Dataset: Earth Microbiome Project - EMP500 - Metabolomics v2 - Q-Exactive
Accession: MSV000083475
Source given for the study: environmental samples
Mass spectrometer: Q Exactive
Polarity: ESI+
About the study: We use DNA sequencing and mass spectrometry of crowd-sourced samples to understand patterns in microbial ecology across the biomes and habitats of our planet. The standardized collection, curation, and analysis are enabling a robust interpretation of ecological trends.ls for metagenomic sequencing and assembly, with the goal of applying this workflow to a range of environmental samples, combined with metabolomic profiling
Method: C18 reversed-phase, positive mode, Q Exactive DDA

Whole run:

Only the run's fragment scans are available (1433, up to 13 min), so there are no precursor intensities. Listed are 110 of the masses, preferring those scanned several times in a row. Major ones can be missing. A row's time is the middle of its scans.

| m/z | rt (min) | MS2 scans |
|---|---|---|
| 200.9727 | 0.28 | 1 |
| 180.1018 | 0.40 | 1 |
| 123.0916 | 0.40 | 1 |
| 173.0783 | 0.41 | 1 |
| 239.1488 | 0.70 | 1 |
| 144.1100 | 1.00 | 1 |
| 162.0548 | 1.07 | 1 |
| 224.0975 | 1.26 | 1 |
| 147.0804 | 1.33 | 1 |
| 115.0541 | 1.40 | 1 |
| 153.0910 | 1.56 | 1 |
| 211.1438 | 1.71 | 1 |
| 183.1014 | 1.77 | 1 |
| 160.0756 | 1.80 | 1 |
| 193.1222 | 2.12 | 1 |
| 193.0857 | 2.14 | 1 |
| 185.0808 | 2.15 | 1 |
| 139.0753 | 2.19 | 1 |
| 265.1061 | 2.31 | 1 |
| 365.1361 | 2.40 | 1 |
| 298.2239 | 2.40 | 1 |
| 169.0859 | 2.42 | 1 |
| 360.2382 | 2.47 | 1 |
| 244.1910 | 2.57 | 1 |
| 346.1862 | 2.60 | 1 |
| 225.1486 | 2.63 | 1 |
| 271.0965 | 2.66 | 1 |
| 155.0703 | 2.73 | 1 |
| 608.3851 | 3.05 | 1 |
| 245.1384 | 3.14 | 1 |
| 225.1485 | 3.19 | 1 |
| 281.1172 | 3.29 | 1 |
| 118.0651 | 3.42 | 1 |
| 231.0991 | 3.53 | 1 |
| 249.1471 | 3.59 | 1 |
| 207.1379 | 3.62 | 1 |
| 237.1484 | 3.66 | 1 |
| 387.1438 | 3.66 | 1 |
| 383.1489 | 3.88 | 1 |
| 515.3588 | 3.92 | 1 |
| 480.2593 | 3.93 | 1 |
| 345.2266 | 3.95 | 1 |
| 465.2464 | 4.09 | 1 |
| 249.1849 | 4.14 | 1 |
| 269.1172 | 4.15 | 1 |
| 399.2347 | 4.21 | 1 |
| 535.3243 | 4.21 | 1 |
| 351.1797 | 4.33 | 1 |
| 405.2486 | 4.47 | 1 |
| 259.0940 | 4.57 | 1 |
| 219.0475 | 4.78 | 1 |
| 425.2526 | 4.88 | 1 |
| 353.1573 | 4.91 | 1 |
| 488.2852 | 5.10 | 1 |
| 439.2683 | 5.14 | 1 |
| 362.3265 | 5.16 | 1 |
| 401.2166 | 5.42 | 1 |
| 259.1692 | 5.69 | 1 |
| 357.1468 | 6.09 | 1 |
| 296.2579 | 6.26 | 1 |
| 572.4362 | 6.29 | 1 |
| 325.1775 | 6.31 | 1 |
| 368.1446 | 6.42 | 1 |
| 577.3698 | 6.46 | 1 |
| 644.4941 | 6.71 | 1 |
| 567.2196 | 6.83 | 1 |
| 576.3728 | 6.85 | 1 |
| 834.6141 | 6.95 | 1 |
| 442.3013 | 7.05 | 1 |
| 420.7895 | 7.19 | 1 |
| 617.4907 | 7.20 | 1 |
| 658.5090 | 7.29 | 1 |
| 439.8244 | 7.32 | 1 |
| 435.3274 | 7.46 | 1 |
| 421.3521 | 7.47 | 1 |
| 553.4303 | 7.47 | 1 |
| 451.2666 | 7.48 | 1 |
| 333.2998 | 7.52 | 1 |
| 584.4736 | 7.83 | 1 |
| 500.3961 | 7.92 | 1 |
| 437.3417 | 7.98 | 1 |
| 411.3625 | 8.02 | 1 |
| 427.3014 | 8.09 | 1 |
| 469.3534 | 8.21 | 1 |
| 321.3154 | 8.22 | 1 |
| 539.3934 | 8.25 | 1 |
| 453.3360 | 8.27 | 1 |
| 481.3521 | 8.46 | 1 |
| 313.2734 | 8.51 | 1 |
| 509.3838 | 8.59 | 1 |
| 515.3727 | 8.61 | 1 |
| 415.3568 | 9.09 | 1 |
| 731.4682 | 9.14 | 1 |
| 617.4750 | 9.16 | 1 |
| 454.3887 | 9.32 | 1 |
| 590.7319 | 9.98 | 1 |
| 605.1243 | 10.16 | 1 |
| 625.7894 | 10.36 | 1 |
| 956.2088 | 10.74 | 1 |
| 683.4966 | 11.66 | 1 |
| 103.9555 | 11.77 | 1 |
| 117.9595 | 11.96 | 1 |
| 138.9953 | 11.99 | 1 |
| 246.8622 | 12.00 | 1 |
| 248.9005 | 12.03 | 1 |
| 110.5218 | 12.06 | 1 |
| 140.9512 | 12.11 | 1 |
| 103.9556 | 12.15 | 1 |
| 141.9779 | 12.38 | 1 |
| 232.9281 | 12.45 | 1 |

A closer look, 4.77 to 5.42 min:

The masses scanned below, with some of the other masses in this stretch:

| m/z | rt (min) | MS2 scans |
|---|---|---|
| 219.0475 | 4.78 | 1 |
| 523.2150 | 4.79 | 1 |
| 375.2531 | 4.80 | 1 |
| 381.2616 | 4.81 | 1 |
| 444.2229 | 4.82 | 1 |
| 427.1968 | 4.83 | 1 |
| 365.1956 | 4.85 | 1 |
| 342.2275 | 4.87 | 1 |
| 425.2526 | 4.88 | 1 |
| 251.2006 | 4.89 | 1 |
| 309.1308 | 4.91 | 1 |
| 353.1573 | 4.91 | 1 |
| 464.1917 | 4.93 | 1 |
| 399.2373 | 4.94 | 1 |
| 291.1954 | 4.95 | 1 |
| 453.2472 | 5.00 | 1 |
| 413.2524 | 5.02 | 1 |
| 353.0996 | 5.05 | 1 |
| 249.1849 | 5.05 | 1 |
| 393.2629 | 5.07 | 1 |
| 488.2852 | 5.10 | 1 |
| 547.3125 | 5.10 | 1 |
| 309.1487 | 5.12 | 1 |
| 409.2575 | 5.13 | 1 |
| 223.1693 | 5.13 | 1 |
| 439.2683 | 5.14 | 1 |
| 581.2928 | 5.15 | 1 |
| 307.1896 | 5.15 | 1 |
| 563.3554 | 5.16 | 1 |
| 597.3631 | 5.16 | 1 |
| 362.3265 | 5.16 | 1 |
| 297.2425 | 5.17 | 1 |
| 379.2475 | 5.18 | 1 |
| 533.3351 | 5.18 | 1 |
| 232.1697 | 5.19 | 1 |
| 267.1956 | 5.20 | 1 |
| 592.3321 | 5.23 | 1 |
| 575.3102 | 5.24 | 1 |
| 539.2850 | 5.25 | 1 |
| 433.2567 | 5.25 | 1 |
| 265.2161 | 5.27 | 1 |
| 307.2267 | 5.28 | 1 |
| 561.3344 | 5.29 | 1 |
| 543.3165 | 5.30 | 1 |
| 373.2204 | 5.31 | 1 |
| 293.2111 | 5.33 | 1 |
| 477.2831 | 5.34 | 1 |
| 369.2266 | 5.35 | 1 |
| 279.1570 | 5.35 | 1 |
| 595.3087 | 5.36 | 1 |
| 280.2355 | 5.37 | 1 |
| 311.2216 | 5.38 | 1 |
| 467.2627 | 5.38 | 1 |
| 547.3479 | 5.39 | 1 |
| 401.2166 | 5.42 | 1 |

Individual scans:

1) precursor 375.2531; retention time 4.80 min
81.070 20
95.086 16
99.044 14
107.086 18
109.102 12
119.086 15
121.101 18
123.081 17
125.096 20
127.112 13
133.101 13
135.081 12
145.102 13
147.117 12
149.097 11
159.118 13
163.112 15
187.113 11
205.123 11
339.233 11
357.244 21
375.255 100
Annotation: Ion formula C23H35O4+; adduct and structure open.
Annotated peaks:
81.070 C6H9+
95.086 C7H11+
99.044 C5H7O2+
107.086 C8H11+
109.102 C8H13+
119.086 C9H11+
121.101 C9H13+
123.081 C8H11O+
125.096 C8H13O+
127.112 C8H15O+
133.101 C10H13+
135.081 C9H11O+
145.102 C11H13+
147.117 C11H15+
149.097 C10H13O+
159.118 C12H15+
163.112 C11H15O+
205.123 C13H17O2+
375.255 C23H35O4+ (precursor)

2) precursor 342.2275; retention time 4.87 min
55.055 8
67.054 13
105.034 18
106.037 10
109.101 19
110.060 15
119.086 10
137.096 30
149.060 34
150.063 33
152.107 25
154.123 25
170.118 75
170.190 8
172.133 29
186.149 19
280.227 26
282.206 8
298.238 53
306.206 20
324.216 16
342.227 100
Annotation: Ion formula C18H32NO5+; adduct and structure open. A better scan would help confirm this.
Annotated peaks:
55.055 C4H7+
67.054 C5H7+
105.034 C7H5O+
109.101 C8H13+
110.060 C6H8NO+
119.086 C9H11+
137.096 C9H13O+
149.060 C9H9O2+
152.107 C9H14NO+
154.123 C9H16NO+
170.118 C9H16NO2+
170.190 C11H24N+
172.133 C9H18NO2+
186.149 C10H20NO2+
280.227 C17H30NO2+
282.206 C16H28NO3+
298.238 C17H32NO3+
306.206 C18H28NO3+
324.216 C18H30NO4+
342.227 C18H32NO5+ (precursor)

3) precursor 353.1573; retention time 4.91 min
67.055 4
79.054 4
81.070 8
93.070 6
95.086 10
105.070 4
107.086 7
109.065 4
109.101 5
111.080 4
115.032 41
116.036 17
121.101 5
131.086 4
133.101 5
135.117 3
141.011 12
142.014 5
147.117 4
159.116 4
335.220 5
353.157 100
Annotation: Tentative composition C16H26NaO7+. A better scan would help confirm this.

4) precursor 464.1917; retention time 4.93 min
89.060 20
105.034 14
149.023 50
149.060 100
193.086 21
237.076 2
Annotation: C23H30NO9+; most likely C23H26O9 as [M+NH4]+. No structure assigned. Likely class: Benzene and substituted derivatives.
Annotated peaks:
89.060 C4H9O2+
105.034 C7H5O+
149.023 C8H5O3+
149.060 C9H9O2+
193.086 C11H13O3+
Chance of each structure for C23H26O9 [M+NH4]+:
O=C(OCCOCCOC(=O)c1ccccc1C(=O)OCCOCCO)c1ccccc1 (in silico) 0.23
not listed 0.77

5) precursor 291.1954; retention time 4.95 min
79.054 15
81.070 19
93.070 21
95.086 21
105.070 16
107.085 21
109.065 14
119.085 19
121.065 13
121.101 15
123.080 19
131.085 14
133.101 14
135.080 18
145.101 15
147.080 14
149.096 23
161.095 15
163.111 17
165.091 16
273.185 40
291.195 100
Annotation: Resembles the [M+H-H2O]+ spectrum of FA 18:4;O (m/z 275.2006); the precursor differs by +O. Ion formula C18H27O3+. Suggests an extra oxygen (hydroxylated or oxidized form). The formula is firmer than the structure.
Annotated peaks:
79.054 C6H7+
81.070 C6H9+
93.070 C7H9+
95.086 C7H11+
105.070 C8H9+
107.085 C8H11+
109.065 C7H9O+
119.085 C9H11+
121.065 C8H9O+
121.101 C9H13+
123.080 C8H11O+
131.085 C10H11+
133.101 C10H13+
135.080 C9H11O+
145.101 C11H13+
147.080 C10H11O+
149.096 C10H13O+
161.095 C11H13O+
163.111 C11H15O+
165.091 C10H13O2+
273.185 C18H25O2+
291.195 C18H27O3+ (precursor)

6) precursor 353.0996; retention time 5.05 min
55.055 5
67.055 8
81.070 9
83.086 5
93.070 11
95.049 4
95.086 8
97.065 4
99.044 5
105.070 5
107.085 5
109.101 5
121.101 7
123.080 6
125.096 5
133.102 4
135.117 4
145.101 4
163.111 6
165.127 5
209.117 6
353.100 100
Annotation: Tentative composition C18H18NaO6+. This ion alone may not settle the call.
Annotated peaks:
55.055 C4H7+
67.055 C5H7+
81.070 C6H9+
83.086 C6H11+
93.070 C7H9+
95.049 C6H7O+
95.086 C7H11+
97.065 C6H9O+
99.044 C5H7O2+
105.070 C8H9+
107.085 C8H11+
109.101 C8H13+
121.101 C9H13+
123.080 C8H11O+
125.096 C8H13O+
133.102 C10H13+
135.117 C10H15+
145.101 C11H13+
163.111 C11H15O+
353.100 C18H18NaO6+ (precursor)

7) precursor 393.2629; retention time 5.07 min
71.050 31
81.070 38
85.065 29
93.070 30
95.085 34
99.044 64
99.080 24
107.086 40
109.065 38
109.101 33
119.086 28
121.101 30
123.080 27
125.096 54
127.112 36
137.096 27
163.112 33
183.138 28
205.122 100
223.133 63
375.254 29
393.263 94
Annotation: Ion formula C23H37O5+; adduct and structure open.
Annotated peaks:
71.050 C4H7O+
81.070 C6H9+
85.065 C5H9O+
93.070 C7H9+
95.085 C7H11+
99.044 C5H7O2+
99.080 C6H11O+
107.086 C8H11+
109.065 C7H9O+
109.101 C8H13+
119.086 C9H11+
121.101 C9H13+
123.080 C8H11O+
125.096 C8H13O+
127.112 C8H15O+
137.096 C9H13O+
163.112 C11H15O+
183.138 C11H19O2+
205.122 C13H17O2+
223.133 C13H19O3+
375.254 C23H35O4+
393.263 C23H37O5+ (precursor)

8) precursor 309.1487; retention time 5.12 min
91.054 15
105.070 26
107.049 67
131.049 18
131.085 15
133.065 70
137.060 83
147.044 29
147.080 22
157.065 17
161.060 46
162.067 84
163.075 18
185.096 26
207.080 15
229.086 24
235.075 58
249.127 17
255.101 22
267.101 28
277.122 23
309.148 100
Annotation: Ion formula C20H21O3+; adduct and structure open.
Annotated peaks:
91.054 C7H7+
105.070 C8H9+
107.049 C7H7O+
131.049 C9H7O+
131.085 C10H11+
133.065 C9H9O+
137.060 C8H9O2+
147.044 C9H7O2+
147.080 C10H11O+
157.065 C11H9O+
161.060 C10H9O2+
162.067 C10H10O2+•
163.075 C10H11O2+
185.096 C13H13O+
207.080 C15H11O+
229.086 C14H13O3+
235.075 C16H11O2+
249.127 C18H17O+
255.101 C16H15O3+
267.101 C17H15O3+
277.122 C19H17O2+
309.148 C20H21O3+ (precursor)

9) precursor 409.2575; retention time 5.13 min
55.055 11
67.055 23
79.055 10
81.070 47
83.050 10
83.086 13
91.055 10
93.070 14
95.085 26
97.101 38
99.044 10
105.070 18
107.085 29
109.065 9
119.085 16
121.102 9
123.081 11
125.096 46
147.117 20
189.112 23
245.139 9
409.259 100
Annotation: Level 4: C23H37O6+.
Annotated peaks:
55.055 C4H7+
67.055 C5H7+
79.055 C6H7+
81.070 C6H9+
83.050 C5H7O+
83.086 C6H11+
91.055 C7H7+
93.070 C7H9+
95.085 C7H11+
97.101 C7H13+
99.044 C5H7O2+
105.070 C8H9+
107.085 C8H11+
109.065 C7H9O+
119.085 C9H11+
121.102 C9H13+
123.081 C8H11O+
125.096 C8H13O+
147.117 C11H15+
189.112 C9H17O4+
409.259 C23H37O6+ (precursor)

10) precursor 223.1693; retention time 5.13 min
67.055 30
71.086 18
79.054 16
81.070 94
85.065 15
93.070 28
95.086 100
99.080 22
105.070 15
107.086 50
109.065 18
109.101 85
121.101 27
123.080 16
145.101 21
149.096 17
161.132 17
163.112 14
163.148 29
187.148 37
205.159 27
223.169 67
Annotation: Ion formula C14H23O2+; adduct and structure open.
Annotated peaks:
67.055 C5H7+
71.086 C5H11+
79.054 C6H7+
81.070 C6H9+
85.065 C5H9O+
93.070 C7H9+
95.086 C7H11+
99.080 C6H11O+
105.070 C8H9+
107.086 C8H11+
109.065 C7H9O+
109.101 C8H13+
121.101 C9H13+
123.080 C8H11O+
145.101 C11H13+
149.096 C10H13O+
161.132 C12H17+
163.112 C11H15O+
163.148 C12H19+
187.148 C14H19+
205.159 C14H21O+
223.169 C14H23O2+ (precursor)

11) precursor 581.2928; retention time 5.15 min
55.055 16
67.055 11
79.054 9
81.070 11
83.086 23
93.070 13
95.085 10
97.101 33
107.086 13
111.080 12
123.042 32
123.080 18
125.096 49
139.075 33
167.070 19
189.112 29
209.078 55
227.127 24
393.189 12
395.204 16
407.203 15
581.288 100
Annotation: Small ions: 139.075 C8H11O2+, 125.096 C8H13O+, 123.080 C8H11O+, 111.080 C7H11O+, 107.086 C8H11+, 97.101 C7H13+, 95.085 C7H11+, 93.070 C7H9+, 83.086 C6H11+, 81.070 C6H9+, 79.054 C6H7+, 67.055 C5H7+, 55.055 C4H7+. Tentative formulas, best first: C28H46NaO11+ 0.32.

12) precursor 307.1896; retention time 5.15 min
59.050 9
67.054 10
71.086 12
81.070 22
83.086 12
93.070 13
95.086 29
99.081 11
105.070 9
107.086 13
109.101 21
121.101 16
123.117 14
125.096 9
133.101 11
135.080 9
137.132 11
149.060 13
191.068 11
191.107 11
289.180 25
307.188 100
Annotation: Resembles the [M+H-H2O]+ spectrum of FA 18:3;O2 (m/z 293.2111); the precursor differs by +O -H2. Ion formula C18H27O4+. Probably CH2 oxidized to a carbonyl; the site is not known. The scaffold is a hypothesis.
Annotated peaks:
67.054 C5H7+
81.070 C6H9+
83.086 C6H11+
93.070 C7H9+
95.086 C7H11+
105.070 C8H9+
107.086 C8H11+
109.101 C8H13+
121.101 C9H13+
123.117 C9H15+
125.096 C8H13O+
133.101 C10H13+
135.080 C9H11O+
149.060 C9H9O2+
191.107 C12H15O2+
289.180 C18H25O3+
307.188 C18H27O4+ (precursor)

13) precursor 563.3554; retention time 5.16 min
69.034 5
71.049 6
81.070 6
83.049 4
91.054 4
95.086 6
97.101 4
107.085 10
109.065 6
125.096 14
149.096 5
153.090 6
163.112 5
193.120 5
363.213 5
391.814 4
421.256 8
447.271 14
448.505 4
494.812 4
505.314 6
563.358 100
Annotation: Tentative composition C30H52NaO8+.
Annotated peaks:
69.034 C4H5O+
71.049 C4H7O+
81.070 C6H9+
83.049 C5H7O+
91.054 C7H7+
95.086 C7H11+
97.101 C7H13+
107.085 C8H11+
109.065 C7H9O+
125.096 C8H13O+
149.096 C10H13O+
153.090 C9H13O2+
163.112 C11H15O+
193.120 C10H18NaO2+
363.213 C19H32NaO5+
421.256 C22H38NaO6+
447.271 C24H40NaO6+
505.314 C27H46NaO7+
563.358 C30H52NaO8+ (precursor)

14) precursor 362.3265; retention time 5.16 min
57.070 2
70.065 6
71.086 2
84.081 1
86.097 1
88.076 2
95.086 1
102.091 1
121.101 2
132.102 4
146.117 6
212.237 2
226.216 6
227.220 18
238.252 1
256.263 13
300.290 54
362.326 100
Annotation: [M+H]+ of C20H43NO4; a weak lead is CCCCCCCCCCCCN(CCOCCO)CCOCCO or something close to it. Likely class: Organonitrogen compounds.
Annotated peaks:
70.065 C4H8N+
88.076 C4H10NO+
132.102 C6H14NO2+
146.117 C7H16NO2+
212.237 C14H30N+
256.263 C16H34NO+
300.290 C18H38NO2+
362.326 C20H44NO4+ (precursor)

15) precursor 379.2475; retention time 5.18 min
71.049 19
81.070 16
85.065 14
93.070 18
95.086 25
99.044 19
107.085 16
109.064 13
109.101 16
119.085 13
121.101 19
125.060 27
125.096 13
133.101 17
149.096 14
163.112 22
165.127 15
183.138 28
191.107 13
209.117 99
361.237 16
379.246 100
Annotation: Ion formula C22H35O5+; adduct and structure open.
Annotated peaks:
71.049 C4H7O+
81.070 C6H9+
85.065 C5H9O+
93.070 C7H9+
95.086 C7H11+
99.044 C5H7O2+
107.085 C8H11+
109.064 C7H9O+
109.101 C8H13+
119.085 C9H11+
121.101 C9H13+
125.060 C7H9O2+
125.096 C8H13O+
133.101 C10H13+
149.096 C10H13O+
163.112 C11H15O+
165.127 C11H17O+
183.138 C11H19O2+
191.107 C12H15O2+
209.117 C12H17O3+
361.237 C22H33O4+
379.246 C22H35O5+ (precursor)

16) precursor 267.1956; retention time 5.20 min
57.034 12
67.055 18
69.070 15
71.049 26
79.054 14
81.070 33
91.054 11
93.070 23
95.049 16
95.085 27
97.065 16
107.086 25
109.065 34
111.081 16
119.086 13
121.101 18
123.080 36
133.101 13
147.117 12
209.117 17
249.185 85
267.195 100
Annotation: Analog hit: FA 18:2;O3 | [M+H-2H2O]+ | delta -26.0157 | -C2H2. Ion formula C16H27O3+. The scaffold is a hypothesis.
Annotated peaks:
67.055 C5H7+
69.070 C5H9+
71.049 C4H7O+
79.054 C6H7+
81.070 C6H9+
91.054 C7H7+
93.070 C7H9+
95.049 C6H7O+
95.085 C7H11+
97.065 C6H9O+
107.086 C8H11+
109.065 C7H9O+
111.081 C7H11O+
119.086 C9H11+
121.101 C9H13+
123.080 C8H11O+
133.101 C10H13+
147.117 C11H15+
249.185 C16H25O2+
267.195 C16H27O3+ (precursor)

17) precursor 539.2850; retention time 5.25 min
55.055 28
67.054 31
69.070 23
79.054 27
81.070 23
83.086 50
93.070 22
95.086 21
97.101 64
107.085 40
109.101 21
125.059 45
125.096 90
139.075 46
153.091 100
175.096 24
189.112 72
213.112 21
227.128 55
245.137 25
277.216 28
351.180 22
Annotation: Ion formula C28H43O10+; adduct and structure open.
Annotated peaks:
55.055 C4H7+
67.054 C5H7+
69.070 C5H9+
79.054 C6H7+
81.070 C6H9+
83.086 C6H11+
93.070 C7H9+
95.086 C7H11+
97.101 C7H13+
107.085 C8H11+
109.101 C8H13+
125.059 C7H9O2+
125.096 C8H13O+
139.075 C8H11O2+
153.091 C9H13O2+
175.096 C8H15O4+
189.112 C9H17O4+
213.112 C11H17O4+
227.128 C12H19O4+
245.137 C12H21O5+
277.216 C18H29O2+
351.180 C19H27O6+

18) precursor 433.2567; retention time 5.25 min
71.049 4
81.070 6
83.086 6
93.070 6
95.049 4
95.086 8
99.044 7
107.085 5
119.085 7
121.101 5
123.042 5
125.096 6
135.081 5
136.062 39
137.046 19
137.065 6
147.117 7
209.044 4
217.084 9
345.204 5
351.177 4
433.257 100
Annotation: Small ions: 147.117 C11H15+, 137.046 C5H5N4O+, 136.062 C5H6N5+, 135.081 C9H11O+, 125.096 C8H13O+, 121.101 C9H13+, 119.085 C9H11+, 107.085 C8H11+, 99.044 C5H7O2+, 95.086 C7H11+, 95.049 C6H7O+, 93.070 C7H9+, 83.086 C6H11+, 81.070 C6H9+, 71.049 C4H7O+. Often a marker: 136.062 (protonated adenine); isomers are possible.

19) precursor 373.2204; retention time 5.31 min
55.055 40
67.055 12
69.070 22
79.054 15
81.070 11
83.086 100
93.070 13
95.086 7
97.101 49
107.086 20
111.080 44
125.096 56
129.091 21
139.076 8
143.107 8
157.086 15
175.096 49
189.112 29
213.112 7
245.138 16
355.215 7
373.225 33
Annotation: Tentative composition C19H33O7+.
Annotated peaks:
55.055 C4H7+
67.055 C5H7+
69.070 C5H9+
79.054 C6H7+
81.070 C6H9+
83.086 C6H11+
93.070 C7H9+
95.086 C7H11+
97.101 C7H13+
107.086 C8H11+
111.080 C7H11O+
125.096 C8H13O+
129.091 C7H13O2+
139.076 C8H11O2+
143.107 C8H15O2+
157.086 C8H13O3+
175.096 C8H15O4+
189.112 C9H17O4+
213.112 C11H17O4+
245.138 C12H21O5+
373.225 C19H33O7+ (precursor)

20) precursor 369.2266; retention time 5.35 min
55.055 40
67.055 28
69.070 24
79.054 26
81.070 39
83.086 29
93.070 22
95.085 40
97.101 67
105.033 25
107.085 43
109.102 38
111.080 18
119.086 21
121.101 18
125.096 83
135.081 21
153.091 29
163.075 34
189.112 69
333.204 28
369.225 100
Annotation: C20H33O6+; most likely C20H32O6 as [M+H]+. No structure assigned.
Annotated peaks:
55.055 C4H7+
67.055 C5H7+
69.070 C5H9+
79.054 C6H7+
81.070 C6H9+
83.086 C6H11+
93.070 C7H9+
95.085 C7H11+
97.101 C7H13+
105.033 C7H5O+
107.085 C8H11+
109.102 C8H13+
111.080 C7H11O+
119.086 C9H11+
121.101 C9H13+
125.096 C8H13O+
135.081 C9H11O+
153.091 C9H13O2+
163.075 C10H11O2+
189.112 C9H17O4+
369.225 C20H33O6+ (precursor)

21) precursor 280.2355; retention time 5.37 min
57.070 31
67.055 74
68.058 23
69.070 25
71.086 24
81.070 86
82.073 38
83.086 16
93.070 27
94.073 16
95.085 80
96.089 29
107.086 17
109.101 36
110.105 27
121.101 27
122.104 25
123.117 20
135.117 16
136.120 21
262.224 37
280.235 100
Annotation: Ion formula C18H31O2+; adduct and structure open. Likely class: Fatty Acyls. The selected precursor is its M+1 isotope peak.

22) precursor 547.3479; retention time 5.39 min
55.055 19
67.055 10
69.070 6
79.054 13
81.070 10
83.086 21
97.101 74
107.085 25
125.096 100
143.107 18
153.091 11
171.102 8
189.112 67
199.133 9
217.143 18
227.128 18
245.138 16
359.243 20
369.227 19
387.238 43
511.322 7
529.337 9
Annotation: C28H51O10+; most likely C28H50O10 as [M+H]+. No structure assigned.
Annotated peaks:
55.055 C4H7+
67.055 C5H7+
69.070 C5H9+
79.054 C6H7+
81.070 C6H9+
83.086 C6H11+
97.101 C7H13+
107.085 C8H11+
125.096 C8H13O+
143.107 C8H15O2+
153.091 C9H13O2+
171.102 C9H15O3+
189.112 C9H17O4+
199.133 C11H19O3+
217.143 C11H21O4+
227.128 C12H19O4+
245.138 C12H21O5+
359.243 C19H35O6+
369.227 C20H33O6+
387.238 C20H35O7+
529.337 C28H49O9+

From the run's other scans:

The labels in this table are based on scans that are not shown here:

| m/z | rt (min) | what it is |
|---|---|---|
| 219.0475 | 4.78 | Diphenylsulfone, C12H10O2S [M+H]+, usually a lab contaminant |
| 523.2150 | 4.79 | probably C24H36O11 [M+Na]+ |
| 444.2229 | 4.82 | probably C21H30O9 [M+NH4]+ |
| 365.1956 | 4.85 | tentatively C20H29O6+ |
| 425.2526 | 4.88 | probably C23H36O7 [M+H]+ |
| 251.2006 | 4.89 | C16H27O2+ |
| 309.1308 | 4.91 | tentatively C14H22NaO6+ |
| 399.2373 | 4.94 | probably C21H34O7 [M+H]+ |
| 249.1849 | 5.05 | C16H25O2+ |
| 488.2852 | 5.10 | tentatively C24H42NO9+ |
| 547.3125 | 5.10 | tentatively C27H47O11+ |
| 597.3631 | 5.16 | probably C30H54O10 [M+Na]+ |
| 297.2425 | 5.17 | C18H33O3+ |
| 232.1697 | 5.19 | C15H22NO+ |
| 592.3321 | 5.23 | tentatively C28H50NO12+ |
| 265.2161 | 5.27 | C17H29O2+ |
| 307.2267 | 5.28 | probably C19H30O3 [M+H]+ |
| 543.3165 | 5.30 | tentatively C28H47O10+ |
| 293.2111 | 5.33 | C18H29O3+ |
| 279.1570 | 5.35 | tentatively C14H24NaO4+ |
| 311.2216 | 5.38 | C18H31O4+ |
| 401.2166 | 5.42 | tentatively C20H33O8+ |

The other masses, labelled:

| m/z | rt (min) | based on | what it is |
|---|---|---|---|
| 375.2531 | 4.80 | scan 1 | C23H35O4+ |
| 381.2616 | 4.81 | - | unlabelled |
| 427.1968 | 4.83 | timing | probably [M+H]+ of the molecule that gives 444.2229 (C21H30O9) |
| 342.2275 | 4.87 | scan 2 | probably C18H32NO5+ |
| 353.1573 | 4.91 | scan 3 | tentatively C16H26NaO7+ |
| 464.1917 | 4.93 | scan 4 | probably C23H26O9 [M+NH4]+ |
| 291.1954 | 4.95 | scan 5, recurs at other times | C18H27O3+ (perhaps background, or a peak's tail) |
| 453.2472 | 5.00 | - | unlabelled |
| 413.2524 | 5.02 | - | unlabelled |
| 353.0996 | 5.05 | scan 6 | tentatively C18H18NaO6+ |
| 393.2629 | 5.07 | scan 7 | C23H37O5+ |
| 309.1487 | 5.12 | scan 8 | C20H21O3+ |
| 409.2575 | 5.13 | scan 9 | C23H37O6+ |
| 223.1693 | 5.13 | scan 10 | C14H23O2+ |
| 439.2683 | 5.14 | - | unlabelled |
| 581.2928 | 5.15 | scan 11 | unlabelled |
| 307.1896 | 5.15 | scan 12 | C18H27O4+ |
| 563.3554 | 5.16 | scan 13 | tentatively C30H52NaO8+ |
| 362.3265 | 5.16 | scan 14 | tentatively CCCCCCCCCCCCN(CCOCCO)CCOCCO or an isomer, C20H43NO4 [M+H]+, usually a lab contaminant |
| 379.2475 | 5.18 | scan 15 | C22H35O5+ |
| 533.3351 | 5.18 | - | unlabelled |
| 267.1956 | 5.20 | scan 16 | C16H27O3+ |
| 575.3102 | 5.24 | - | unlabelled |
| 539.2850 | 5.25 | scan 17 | C28H43O10+ |
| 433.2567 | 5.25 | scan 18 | unlabelled |
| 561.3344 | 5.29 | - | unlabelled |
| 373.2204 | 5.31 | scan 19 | tentatively C19H33O7+ |
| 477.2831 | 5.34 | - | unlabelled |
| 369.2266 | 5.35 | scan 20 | probably C20H32O6 [M+H]+ |
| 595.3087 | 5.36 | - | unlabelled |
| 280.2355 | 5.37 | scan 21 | perhaps an isotope peak of C18H31O2+ |
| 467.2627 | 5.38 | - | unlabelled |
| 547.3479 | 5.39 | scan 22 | probably C28H50O10 [M+H]+ |

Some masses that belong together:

- At 4.82 min, 2 masses probably come from one molecule, C21H30O9: 444.2229 [M+NH4]+ and 427.1968 [M+H]+.